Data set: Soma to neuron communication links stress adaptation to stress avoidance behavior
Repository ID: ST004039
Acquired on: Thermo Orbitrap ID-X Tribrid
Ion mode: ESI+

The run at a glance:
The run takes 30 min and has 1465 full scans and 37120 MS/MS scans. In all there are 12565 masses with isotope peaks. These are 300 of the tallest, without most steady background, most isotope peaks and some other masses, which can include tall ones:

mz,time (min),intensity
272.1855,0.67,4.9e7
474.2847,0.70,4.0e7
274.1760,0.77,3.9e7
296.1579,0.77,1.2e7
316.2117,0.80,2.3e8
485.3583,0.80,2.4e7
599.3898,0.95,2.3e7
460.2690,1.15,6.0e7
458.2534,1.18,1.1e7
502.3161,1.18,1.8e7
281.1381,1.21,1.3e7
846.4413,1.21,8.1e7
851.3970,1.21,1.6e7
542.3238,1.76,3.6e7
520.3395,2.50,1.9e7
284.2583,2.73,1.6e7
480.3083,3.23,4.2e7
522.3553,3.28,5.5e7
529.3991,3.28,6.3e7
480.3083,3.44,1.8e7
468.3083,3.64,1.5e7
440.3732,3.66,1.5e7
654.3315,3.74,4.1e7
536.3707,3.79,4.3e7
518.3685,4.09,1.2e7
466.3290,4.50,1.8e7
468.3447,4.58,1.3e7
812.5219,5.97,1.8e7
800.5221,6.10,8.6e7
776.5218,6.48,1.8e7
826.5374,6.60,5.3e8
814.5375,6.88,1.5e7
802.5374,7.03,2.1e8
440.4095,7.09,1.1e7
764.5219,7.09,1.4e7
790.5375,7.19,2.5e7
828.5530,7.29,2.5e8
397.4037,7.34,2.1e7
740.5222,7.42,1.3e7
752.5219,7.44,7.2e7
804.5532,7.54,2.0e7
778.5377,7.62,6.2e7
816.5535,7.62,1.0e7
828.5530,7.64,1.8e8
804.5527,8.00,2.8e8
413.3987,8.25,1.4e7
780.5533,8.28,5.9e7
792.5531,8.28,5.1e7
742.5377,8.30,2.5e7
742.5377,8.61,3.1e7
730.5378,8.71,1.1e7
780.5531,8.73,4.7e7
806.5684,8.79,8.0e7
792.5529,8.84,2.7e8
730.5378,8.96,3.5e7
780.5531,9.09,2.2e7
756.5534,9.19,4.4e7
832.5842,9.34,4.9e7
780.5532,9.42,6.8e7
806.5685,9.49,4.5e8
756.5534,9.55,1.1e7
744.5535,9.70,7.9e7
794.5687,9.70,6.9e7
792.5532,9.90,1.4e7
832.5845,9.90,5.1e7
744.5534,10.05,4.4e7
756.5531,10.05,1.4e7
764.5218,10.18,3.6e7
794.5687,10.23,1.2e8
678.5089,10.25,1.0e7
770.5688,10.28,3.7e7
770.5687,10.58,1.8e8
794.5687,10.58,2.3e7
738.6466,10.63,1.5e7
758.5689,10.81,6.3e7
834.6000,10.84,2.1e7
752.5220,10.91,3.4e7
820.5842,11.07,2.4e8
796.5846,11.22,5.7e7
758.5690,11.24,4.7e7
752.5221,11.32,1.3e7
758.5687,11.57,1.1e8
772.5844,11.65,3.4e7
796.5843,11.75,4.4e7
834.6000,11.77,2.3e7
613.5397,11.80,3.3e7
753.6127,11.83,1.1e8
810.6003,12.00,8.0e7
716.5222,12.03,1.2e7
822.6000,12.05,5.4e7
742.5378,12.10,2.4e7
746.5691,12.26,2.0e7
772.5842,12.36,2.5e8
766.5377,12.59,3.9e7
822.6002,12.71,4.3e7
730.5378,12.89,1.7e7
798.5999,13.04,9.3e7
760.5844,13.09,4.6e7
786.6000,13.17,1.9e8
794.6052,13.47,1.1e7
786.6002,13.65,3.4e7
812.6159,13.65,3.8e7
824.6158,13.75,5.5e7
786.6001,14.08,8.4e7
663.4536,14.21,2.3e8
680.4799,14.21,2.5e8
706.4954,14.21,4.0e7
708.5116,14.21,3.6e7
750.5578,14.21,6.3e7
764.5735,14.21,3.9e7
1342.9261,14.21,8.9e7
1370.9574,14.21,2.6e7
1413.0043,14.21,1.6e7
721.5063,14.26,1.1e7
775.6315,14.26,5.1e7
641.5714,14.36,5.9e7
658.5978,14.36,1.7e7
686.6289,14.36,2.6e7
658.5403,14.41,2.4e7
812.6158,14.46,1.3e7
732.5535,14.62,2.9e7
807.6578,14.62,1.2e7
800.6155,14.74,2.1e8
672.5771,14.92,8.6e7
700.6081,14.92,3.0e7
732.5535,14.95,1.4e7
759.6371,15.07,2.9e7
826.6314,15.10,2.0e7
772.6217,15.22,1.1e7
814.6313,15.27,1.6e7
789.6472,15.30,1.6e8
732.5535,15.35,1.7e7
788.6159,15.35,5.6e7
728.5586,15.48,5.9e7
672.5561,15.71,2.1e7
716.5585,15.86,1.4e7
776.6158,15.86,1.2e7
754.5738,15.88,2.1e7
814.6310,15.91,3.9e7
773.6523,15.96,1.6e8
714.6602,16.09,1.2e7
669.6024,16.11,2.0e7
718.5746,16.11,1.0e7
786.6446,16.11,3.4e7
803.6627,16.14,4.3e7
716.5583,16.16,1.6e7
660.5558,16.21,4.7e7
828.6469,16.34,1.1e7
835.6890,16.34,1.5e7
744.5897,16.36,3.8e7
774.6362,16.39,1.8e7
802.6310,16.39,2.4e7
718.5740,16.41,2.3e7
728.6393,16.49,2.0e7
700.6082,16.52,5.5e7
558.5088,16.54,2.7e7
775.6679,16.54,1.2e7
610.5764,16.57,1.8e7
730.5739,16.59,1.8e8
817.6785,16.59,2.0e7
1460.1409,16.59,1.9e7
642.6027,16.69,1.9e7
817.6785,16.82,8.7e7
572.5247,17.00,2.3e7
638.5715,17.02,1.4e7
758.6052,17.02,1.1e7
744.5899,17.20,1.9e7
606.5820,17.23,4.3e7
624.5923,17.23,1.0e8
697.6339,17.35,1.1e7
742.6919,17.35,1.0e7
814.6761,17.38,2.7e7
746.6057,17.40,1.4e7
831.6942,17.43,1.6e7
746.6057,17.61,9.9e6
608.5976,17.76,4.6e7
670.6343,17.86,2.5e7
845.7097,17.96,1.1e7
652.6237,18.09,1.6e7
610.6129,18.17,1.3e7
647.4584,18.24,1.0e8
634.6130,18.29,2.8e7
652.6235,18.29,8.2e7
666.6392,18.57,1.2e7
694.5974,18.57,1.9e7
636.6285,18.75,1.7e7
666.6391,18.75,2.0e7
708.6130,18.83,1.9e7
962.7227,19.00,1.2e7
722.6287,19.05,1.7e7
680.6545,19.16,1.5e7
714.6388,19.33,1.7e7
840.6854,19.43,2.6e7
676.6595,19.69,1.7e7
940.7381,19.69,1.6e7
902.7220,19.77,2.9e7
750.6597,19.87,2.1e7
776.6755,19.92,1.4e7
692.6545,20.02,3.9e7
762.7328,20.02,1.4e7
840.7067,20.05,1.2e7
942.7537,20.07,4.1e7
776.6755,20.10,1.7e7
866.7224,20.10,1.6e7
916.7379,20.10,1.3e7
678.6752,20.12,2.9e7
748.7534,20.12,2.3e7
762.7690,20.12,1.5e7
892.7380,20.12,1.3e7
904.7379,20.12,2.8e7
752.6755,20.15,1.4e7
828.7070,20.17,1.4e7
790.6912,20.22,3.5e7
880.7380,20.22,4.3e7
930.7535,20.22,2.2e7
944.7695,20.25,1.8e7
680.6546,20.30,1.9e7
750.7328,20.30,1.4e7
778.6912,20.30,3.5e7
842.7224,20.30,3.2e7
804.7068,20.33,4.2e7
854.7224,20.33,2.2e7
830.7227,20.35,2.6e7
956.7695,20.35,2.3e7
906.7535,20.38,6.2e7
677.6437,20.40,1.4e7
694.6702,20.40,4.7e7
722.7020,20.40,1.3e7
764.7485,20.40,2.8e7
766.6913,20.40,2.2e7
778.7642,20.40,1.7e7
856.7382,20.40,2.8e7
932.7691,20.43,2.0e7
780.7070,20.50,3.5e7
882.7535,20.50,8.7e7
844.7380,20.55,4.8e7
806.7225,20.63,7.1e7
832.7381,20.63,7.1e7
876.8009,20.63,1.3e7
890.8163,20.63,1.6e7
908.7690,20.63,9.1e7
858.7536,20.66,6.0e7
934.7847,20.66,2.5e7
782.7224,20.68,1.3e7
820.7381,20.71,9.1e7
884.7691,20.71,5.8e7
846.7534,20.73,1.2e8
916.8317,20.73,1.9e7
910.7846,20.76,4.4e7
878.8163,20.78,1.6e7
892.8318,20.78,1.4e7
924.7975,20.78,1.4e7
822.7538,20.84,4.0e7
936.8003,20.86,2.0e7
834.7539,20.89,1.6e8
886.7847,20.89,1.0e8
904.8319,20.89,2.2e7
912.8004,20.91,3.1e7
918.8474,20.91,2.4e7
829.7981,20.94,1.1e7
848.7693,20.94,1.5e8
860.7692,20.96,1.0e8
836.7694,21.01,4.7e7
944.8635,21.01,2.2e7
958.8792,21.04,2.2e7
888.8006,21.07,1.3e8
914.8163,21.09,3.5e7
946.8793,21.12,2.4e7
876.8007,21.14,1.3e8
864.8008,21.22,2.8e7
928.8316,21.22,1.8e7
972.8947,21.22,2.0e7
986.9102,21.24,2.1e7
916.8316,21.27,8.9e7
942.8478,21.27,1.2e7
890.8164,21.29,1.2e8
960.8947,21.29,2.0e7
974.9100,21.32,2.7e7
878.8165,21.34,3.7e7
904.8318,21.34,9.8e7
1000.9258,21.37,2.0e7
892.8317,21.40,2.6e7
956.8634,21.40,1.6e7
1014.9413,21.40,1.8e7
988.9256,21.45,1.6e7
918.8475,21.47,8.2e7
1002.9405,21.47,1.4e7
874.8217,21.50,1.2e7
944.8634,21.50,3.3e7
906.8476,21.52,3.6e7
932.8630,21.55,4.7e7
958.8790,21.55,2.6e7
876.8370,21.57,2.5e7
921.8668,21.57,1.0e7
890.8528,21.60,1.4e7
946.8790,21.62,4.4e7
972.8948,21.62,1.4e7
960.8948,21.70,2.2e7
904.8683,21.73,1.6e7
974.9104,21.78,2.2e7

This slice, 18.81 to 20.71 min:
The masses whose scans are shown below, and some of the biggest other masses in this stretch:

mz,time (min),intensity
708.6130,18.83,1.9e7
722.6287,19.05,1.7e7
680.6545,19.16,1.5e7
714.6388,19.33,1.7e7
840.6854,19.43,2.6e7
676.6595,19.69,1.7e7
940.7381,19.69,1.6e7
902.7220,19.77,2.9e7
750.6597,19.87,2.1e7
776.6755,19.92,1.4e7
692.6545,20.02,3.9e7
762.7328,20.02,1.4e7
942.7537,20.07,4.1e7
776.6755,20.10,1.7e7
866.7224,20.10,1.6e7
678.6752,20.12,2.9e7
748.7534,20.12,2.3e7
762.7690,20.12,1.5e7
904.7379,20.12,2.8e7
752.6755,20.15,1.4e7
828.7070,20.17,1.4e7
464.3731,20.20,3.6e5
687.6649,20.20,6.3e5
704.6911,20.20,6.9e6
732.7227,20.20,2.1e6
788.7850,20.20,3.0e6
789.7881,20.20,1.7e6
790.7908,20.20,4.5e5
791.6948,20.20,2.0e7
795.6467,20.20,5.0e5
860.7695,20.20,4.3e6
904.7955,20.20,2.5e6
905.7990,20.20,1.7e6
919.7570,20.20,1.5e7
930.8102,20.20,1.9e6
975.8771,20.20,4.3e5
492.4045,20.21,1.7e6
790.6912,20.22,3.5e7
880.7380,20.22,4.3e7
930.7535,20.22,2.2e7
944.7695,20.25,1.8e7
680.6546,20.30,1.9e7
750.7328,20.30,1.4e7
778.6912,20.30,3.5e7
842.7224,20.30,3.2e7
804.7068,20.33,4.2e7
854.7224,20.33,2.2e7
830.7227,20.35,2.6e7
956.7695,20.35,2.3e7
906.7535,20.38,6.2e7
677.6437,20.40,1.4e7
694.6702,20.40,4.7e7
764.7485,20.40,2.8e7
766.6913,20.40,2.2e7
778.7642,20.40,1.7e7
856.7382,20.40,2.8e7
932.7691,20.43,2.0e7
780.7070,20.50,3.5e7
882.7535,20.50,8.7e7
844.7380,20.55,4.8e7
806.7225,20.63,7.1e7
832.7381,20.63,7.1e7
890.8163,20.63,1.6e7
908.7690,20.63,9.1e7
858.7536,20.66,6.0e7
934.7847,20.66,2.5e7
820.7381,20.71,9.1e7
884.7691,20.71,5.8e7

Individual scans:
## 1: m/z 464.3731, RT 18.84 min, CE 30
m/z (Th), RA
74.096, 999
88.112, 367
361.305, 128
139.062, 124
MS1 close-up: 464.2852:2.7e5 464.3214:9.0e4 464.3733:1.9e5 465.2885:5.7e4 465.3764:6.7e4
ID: Best ion formula, uncertain: C28H50NO4+. The spectrum may be mixed.
Peaks:
- 74.096 C4H12N+
- 88.112 C5H14N+
- 139.062 C7H9NO2+•

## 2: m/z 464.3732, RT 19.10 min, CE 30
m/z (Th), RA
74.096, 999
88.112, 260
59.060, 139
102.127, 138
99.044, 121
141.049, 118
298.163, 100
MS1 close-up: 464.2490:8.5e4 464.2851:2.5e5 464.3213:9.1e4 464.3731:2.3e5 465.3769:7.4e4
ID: Best ion formula, uncertain: C28H50NO4+. The spectrum may be mixed.
Peaks:
- 74.096 C4H12N+
- 88.112 C5H14N+
- 99.044 C5H7O2+
- 102.127 C6H16N+

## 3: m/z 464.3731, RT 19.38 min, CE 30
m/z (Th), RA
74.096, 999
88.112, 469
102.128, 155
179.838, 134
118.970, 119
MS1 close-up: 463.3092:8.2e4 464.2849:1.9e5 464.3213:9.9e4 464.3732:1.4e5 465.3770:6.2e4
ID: The ion is C28H50NO4+.
Peaks:
- 74.096 C4H12N+
- 88.112 C5H14N+
- 102.128 C6H16N+

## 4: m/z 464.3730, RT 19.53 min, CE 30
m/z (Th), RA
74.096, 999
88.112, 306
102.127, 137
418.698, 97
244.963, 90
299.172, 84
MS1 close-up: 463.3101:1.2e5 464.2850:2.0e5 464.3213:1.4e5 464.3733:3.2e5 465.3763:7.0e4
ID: Best ion formula, uncertain: C28H50NO4+. The spectrum may be mixed.
Peaks:
- 74.096 C4H12N+
- 88.112 C5H14N+
- 102.127 C6H16N+

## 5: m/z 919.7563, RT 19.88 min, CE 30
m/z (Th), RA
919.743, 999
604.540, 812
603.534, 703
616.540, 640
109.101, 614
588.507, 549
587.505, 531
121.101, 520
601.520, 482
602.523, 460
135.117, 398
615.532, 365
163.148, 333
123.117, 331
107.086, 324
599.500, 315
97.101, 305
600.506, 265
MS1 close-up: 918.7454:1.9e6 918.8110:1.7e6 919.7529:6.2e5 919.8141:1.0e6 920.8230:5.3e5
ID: Best ion formula, uncertain: C59H100NO6+. Likely class: Glycerolipids. What was isolated is the M+1 isotope of that ion. The spectrum may be mixed.

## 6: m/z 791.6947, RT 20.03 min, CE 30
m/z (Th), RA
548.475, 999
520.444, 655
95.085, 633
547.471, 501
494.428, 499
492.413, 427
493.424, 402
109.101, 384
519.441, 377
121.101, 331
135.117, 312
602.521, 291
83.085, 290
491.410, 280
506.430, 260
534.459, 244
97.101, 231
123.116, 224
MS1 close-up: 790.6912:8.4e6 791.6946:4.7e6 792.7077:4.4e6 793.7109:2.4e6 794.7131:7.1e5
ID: The ion is C49H92NO6+. Likely class: Glycerolipids. What was isolated is the M+1 isotope of that ion.

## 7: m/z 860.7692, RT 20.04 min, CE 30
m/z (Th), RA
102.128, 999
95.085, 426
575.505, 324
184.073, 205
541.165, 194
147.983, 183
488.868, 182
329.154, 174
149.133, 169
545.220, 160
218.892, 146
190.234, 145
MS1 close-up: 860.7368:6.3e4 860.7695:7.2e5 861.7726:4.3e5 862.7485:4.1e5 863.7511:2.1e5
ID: The ion is C54H102NO6+. Likely class: Glycerolipids.
Peaks:
- 95.085 C7H11+
- 149.133 C11H17+

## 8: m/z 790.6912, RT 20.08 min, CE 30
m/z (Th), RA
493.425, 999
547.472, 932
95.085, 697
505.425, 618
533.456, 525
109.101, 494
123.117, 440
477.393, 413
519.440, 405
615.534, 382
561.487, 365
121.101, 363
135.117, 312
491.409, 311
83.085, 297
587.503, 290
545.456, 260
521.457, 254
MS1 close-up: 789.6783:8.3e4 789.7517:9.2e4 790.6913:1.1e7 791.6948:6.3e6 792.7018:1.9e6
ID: [M+NH4]+ of TG 46:3, C49H88O6 (rule-based lipid annotation).
Peaks:
- 83.085 C6H11+
- 95.085 C7H11+
- 109.101 C8H13+
- 121.101 C9H13+
- 123.117 C9H15+
- 135.117 C10H15+
- 477.393 C30H53O4+
- 491.409 C31H55O4+
- 493.425 C31H57O4+
- 505.425 C32H57O4+
- 519.440 C33H59O4+
- 533.456 C34H61O4+
- 545.456 C35H61O4+
- 547.472 C35H63O4+
- 561.487 C36H65O4+
- 587.503 C38H67O4+
- 615.534 C40H71O4+

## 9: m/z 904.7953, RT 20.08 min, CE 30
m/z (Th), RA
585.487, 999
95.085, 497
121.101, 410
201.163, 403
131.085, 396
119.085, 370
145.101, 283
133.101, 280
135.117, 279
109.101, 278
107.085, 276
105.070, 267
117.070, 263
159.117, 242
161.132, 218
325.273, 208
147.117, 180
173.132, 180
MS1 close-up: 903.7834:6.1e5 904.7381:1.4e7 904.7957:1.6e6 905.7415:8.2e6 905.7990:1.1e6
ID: The ion is C56H106NO7+. A better scan would help confirm this. The spectrum may be mixed.
Peaks:
- 95.085 C7H11+
- 105.070 C8H9+
- 107.085 C8H11+
- 109.101 C8H13+
- 117.070 C9H9+
- 119.085 C9H11+
- 121.101 C9H13+
- 131.085 C10H11+
- 133.101 C10H13+
- 135.117 C10H15+
- 145.101 C11H13+
- 147.117 C11H15+
- 159.117 C12H15+
- 161.132 C12H17+
- 173.132 C13H17+
- 201.163 C15H21+
- 325.273 C20H37O3+

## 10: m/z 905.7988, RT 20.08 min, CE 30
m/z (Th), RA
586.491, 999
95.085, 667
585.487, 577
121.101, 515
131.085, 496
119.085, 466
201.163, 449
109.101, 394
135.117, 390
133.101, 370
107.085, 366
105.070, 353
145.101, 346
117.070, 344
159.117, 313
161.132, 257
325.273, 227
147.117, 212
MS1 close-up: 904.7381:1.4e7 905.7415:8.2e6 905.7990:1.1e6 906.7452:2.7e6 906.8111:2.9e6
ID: The ion is C56H106NO7+. What was isolated is the M+1 isotope of that ion. The spectrum may be mixed.

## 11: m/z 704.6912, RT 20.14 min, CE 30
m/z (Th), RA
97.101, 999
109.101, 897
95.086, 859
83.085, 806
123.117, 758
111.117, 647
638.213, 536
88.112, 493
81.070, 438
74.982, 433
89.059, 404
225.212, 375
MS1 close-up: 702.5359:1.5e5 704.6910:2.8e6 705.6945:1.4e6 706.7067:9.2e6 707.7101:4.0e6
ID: The ion is C46H90NO3+.
Peaks:
- 81.070 C6H9+
- 83.085 C6H11+
- 95.086 C7H11+
- 97.101 C7H13+
- 109.101 C8H13+
- 111.117 C8H15+
- 123.117 C9H15+

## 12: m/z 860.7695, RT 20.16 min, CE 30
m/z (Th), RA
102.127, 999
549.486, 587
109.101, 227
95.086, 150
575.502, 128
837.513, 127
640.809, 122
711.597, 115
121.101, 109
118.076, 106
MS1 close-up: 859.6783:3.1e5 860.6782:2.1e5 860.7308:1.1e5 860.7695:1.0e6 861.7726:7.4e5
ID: The ion is C54H102NO6+.
Peaks:
- 95.086 C7H11+
- 109.101 C8H13+
- 121.101 C9H13+
- 549.486 C35H65O4+
- 575.502 C37H67O4+

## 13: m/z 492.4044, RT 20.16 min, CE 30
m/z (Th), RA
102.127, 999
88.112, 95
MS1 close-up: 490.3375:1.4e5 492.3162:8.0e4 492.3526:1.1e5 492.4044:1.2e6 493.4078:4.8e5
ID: Best ion formula, uncertain: C30H54NO4+.

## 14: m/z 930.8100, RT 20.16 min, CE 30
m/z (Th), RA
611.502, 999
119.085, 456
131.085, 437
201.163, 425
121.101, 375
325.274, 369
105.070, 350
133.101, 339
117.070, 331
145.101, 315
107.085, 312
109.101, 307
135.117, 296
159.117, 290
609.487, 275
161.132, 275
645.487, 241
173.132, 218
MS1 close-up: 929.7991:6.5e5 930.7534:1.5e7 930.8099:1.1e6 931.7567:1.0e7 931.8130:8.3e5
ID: By mass alone: 173.132 C13H17+, 161.132 C12H17+, 159.117 C12H15+, 145.101 C11H13+, 135.117 C10H15+, 133.101 C10H13+, 131.085 C10H11+, 121.101 C9H13+, 119.085 C9H11+, 117.070 C9H9+, 109.101 C8H13+, 107.085 C8H11+, 105.070 C8H9+. The spectrum may be mixed.

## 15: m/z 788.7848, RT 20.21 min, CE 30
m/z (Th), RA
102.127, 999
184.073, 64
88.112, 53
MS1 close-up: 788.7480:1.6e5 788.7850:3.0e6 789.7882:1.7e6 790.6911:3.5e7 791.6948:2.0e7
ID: By mass alone: 102.127 C6H16N+, 88.112 C5H14N+.

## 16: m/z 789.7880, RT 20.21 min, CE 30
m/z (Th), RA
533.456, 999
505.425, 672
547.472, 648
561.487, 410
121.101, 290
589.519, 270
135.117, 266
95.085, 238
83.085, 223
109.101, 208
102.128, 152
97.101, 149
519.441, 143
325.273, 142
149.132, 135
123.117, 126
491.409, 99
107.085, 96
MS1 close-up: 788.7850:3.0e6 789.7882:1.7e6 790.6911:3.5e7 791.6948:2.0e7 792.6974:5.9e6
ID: By mass alone: 149.132 C11H17+, 135.117 C10H15+, 123.117 C9H15+, 121.101 C9H13+, 109.101 C8H13+, 107.085 C8H11+, 102.128 C6H16N+, 97.101 C7H13+, 95.085 C7H11+, 83.085 C6H11+.

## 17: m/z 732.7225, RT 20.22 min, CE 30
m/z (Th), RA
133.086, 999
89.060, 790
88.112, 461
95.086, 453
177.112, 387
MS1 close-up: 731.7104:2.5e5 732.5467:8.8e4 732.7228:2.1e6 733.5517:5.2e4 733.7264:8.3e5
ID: Best ion formula, uncertain: C48H94NO3+. Another ion of the same compound would help confirm this.
Peaks:
- 88.112 C5H14N+

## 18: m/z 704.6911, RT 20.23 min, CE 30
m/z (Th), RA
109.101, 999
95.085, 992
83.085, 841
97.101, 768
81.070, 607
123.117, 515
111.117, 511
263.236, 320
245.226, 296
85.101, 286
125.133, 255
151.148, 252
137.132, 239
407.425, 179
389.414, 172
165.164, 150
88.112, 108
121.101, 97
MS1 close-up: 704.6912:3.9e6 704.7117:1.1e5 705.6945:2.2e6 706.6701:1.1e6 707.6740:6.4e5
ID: The ion is C46H90NO3+.
Peaks:
- 81.070 C6H9+
- 83.085 C6H11+
- 85.101 C6H13+
- 95.085 C7H11+
- 97.101 C7H13+
- 109.101 C8H13+
- 111.117 C8H15+
- 121.101 C9H13+
- 123.117 C9H15+
- 125.133 C9H17+
- 137.132 C10H17+
- 151.148 C11H19+
- 165.164 C12H21+
- 245.226 C18H29+
- 263.236 C18H31O+
- 389.414 C28H53+

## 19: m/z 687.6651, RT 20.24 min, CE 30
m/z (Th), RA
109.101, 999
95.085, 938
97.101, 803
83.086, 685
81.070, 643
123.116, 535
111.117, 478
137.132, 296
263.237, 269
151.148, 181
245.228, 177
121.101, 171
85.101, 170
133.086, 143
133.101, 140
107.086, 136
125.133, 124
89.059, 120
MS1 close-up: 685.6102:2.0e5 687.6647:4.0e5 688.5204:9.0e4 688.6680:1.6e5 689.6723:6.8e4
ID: C46H87O3+; most likely C46H86O3 as [M+H]+. No structure assigned.
Peaks:
- 81.070 C6H9+
- 83.086 C6H11+
- 85.101 C6H13+
- 95.085 C7H11+
- 97.101 C7H13+
- 107.086 C8H11+
- 109.101 C8H13+
- 111.117 C8H15+
- 121.101 C9H13+
- 123.116 C9H15+
- 125.133 C9H17+
- 133.101 C10H13+
- 137.132 C10H17+
- 151.148 C11H19+
- 263.237 C18H31O+

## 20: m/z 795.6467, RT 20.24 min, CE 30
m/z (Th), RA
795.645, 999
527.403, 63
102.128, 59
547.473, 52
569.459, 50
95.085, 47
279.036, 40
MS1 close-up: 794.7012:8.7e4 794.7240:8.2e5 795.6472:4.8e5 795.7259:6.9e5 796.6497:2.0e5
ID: Appears at about the same time as scan 8, and together they fit one molecule, C49H88O6, as [M+NH4]+ there and [M+Na]+ here. That would make the ion C49H88NaO6+.

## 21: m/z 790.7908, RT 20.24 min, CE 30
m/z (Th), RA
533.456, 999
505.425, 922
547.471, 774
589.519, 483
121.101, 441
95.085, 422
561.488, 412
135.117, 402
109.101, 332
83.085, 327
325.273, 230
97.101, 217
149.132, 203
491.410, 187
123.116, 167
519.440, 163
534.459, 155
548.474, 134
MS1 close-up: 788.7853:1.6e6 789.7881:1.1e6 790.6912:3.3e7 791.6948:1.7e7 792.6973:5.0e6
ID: By mass alone: 149.132 C11H17+, 135.117 C10H15+, 123.116 C9H15+, 121.101 C9H13+, 109.101 C8H13+, 97.101 C7H13+, 95.085 C7H11+, 83.085 C6H11+. The spectrum may be mixed.

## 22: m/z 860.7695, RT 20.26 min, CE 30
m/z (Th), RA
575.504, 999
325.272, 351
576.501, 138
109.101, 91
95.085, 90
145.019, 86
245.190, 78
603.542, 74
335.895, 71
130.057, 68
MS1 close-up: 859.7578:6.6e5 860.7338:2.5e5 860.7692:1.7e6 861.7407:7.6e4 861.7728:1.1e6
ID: Level 3: TG 51:3 | C54H98O6 | [M+NH4]+.
Peaks:
- 95.085 C7H11+
- 109.101 C8H13+
- 245.190 C17H25O+

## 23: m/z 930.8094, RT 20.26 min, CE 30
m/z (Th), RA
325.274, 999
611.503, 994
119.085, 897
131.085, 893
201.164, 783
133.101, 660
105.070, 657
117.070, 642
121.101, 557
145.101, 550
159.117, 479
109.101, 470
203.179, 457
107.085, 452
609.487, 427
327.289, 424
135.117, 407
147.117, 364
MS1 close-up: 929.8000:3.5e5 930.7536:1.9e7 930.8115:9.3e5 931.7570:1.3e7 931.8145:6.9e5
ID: By mass alone: 159.117 C12H15+, 147.117 C11H15+, 145.101 C11H13+, 135.117 C10H15+, 133.101 C10H13+, 131.085 C10H11+, 121.101 C9H13+, 119.085 C9H11+, 117.070 C9H9+, 109.101 C8H13+, 107.085 C8H11+, 105.070 C8H9+. The spectrum may be mixed.

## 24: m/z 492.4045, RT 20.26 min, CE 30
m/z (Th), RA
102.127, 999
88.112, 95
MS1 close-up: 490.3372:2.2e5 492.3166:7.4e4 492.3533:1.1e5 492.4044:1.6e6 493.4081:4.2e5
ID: Best ion formula, uncertain: C30H54NO4+.
Peaks:
- 88.112 C5H14N+
- 102.127 C6H16N+

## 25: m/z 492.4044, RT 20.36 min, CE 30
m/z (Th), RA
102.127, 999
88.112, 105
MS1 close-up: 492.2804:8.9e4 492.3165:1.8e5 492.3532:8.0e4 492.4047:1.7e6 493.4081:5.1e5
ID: Best ion formula, uncertain: C30H54NO4+.
Peaks:
- 88.112 C5H14N+
- 102.127 C6H16N+

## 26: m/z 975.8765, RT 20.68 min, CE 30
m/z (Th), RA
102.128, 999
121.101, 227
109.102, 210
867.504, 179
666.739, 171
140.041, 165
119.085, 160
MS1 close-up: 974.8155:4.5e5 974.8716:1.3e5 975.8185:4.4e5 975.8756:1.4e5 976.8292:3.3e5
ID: By mass alone: 121.101 C9H13+, 119.085 C9H11+, 102.128 C6H16N+. The spectrum may be mixed.

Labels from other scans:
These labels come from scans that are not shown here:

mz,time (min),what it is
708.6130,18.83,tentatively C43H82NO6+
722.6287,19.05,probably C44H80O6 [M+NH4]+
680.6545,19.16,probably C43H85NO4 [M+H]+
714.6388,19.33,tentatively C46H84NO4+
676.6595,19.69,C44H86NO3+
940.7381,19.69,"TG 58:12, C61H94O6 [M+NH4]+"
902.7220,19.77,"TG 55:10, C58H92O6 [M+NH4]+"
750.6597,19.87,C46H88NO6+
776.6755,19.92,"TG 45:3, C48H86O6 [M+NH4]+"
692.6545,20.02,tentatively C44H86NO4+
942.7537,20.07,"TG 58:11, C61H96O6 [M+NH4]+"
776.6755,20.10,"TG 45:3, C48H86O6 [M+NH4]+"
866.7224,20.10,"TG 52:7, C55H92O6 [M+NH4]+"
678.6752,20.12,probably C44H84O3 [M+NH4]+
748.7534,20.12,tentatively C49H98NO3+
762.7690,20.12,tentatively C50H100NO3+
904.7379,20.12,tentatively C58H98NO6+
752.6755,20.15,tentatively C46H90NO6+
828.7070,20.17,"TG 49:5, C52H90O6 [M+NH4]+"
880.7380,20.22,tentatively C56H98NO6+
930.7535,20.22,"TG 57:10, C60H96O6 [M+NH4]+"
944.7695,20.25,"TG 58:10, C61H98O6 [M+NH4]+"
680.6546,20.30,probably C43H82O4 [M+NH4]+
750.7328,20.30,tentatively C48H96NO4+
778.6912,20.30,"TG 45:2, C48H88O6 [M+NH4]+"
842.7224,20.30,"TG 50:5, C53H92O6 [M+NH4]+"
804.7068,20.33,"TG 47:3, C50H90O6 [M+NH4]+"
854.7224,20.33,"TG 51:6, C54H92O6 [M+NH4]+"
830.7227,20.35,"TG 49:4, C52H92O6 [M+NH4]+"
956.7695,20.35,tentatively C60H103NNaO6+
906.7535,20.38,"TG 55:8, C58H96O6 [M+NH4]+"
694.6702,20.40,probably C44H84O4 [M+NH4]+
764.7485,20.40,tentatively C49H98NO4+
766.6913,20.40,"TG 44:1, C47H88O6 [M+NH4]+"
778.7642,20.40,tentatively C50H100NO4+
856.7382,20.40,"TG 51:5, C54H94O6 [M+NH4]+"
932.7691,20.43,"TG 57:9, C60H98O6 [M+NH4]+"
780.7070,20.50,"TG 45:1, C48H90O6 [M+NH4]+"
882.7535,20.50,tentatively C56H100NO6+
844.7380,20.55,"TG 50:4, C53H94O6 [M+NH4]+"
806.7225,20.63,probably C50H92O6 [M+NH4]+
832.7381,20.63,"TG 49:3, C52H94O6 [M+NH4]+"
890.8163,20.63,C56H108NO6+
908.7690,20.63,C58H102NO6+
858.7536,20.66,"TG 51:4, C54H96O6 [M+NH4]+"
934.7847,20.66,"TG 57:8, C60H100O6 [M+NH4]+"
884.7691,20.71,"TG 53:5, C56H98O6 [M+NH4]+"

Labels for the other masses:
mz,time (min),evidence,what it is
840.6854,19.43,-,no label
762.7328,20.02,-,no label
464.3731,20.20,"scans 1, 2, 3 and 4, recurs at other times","tentatively C28H50NO4+ (the spectrum may be mixed) (perhaps background, or a peak's tail)"
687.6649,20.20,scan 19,probably C46H86O3 [M+H]+
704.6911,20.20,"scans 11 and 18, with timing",probably [M+NH4]+ of the molecule that gives 687.6649 (C46H86O3)
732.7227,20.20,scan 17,tentatively C48H94NO3+
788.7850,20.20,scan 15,no label
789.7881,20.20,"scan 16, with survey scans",probably an isotope peak of 788.7850
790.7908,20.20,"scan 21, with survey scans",probably an isotope peak of 788.7850
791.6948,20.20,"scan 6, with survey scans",probably an isotope peak of 790.6912
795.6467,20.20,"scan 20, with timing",probably [M+Na]+ of the molecule that gives 790.6912 (TG 46:3)
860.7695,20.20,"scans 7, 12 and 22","TG 51:3, C54H98O6 [M+NH4]+"
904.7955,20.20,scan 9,probably C56H106NO7+ (the spectrum may be mixed)
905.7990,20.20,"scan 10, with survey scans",probably an isotope peak of 904.7955
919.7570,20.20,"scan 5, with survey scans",probably an isotope peak of 918.7535
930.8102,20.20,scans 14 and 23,no label
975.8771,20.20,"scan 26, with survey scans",probably an isotope peak of 974.8731
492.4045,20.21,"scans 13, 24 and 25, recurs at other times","tentatively C30H54NO4+ (perhaps background, or a peak's tail)"
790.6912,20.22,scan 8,"TG 46:3, C49H88O6 [M+NH4]+"
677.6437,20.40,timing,probably [M+H]+ of the molecule that gives 694.6702 (C44H84O4)
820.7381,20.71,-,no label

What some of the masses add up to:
- At 20.20 min, 2 masses probably come from one molecule, C46H86O3: 687.6649 [M+H]+ and 704.6911 [M+NH4]+.
- At 20.22 min, 2 masses probably come from one molecule, TG 46:3 (C49H88O6): 790.6912 [M+NH4]+ and 795.6467 [M+Na]+.
- At 20.40 min, 2 masses probably come from one molecule, C44H84O4: 694.6702 [M+NH4]+ and 677.6437 [M+H]+.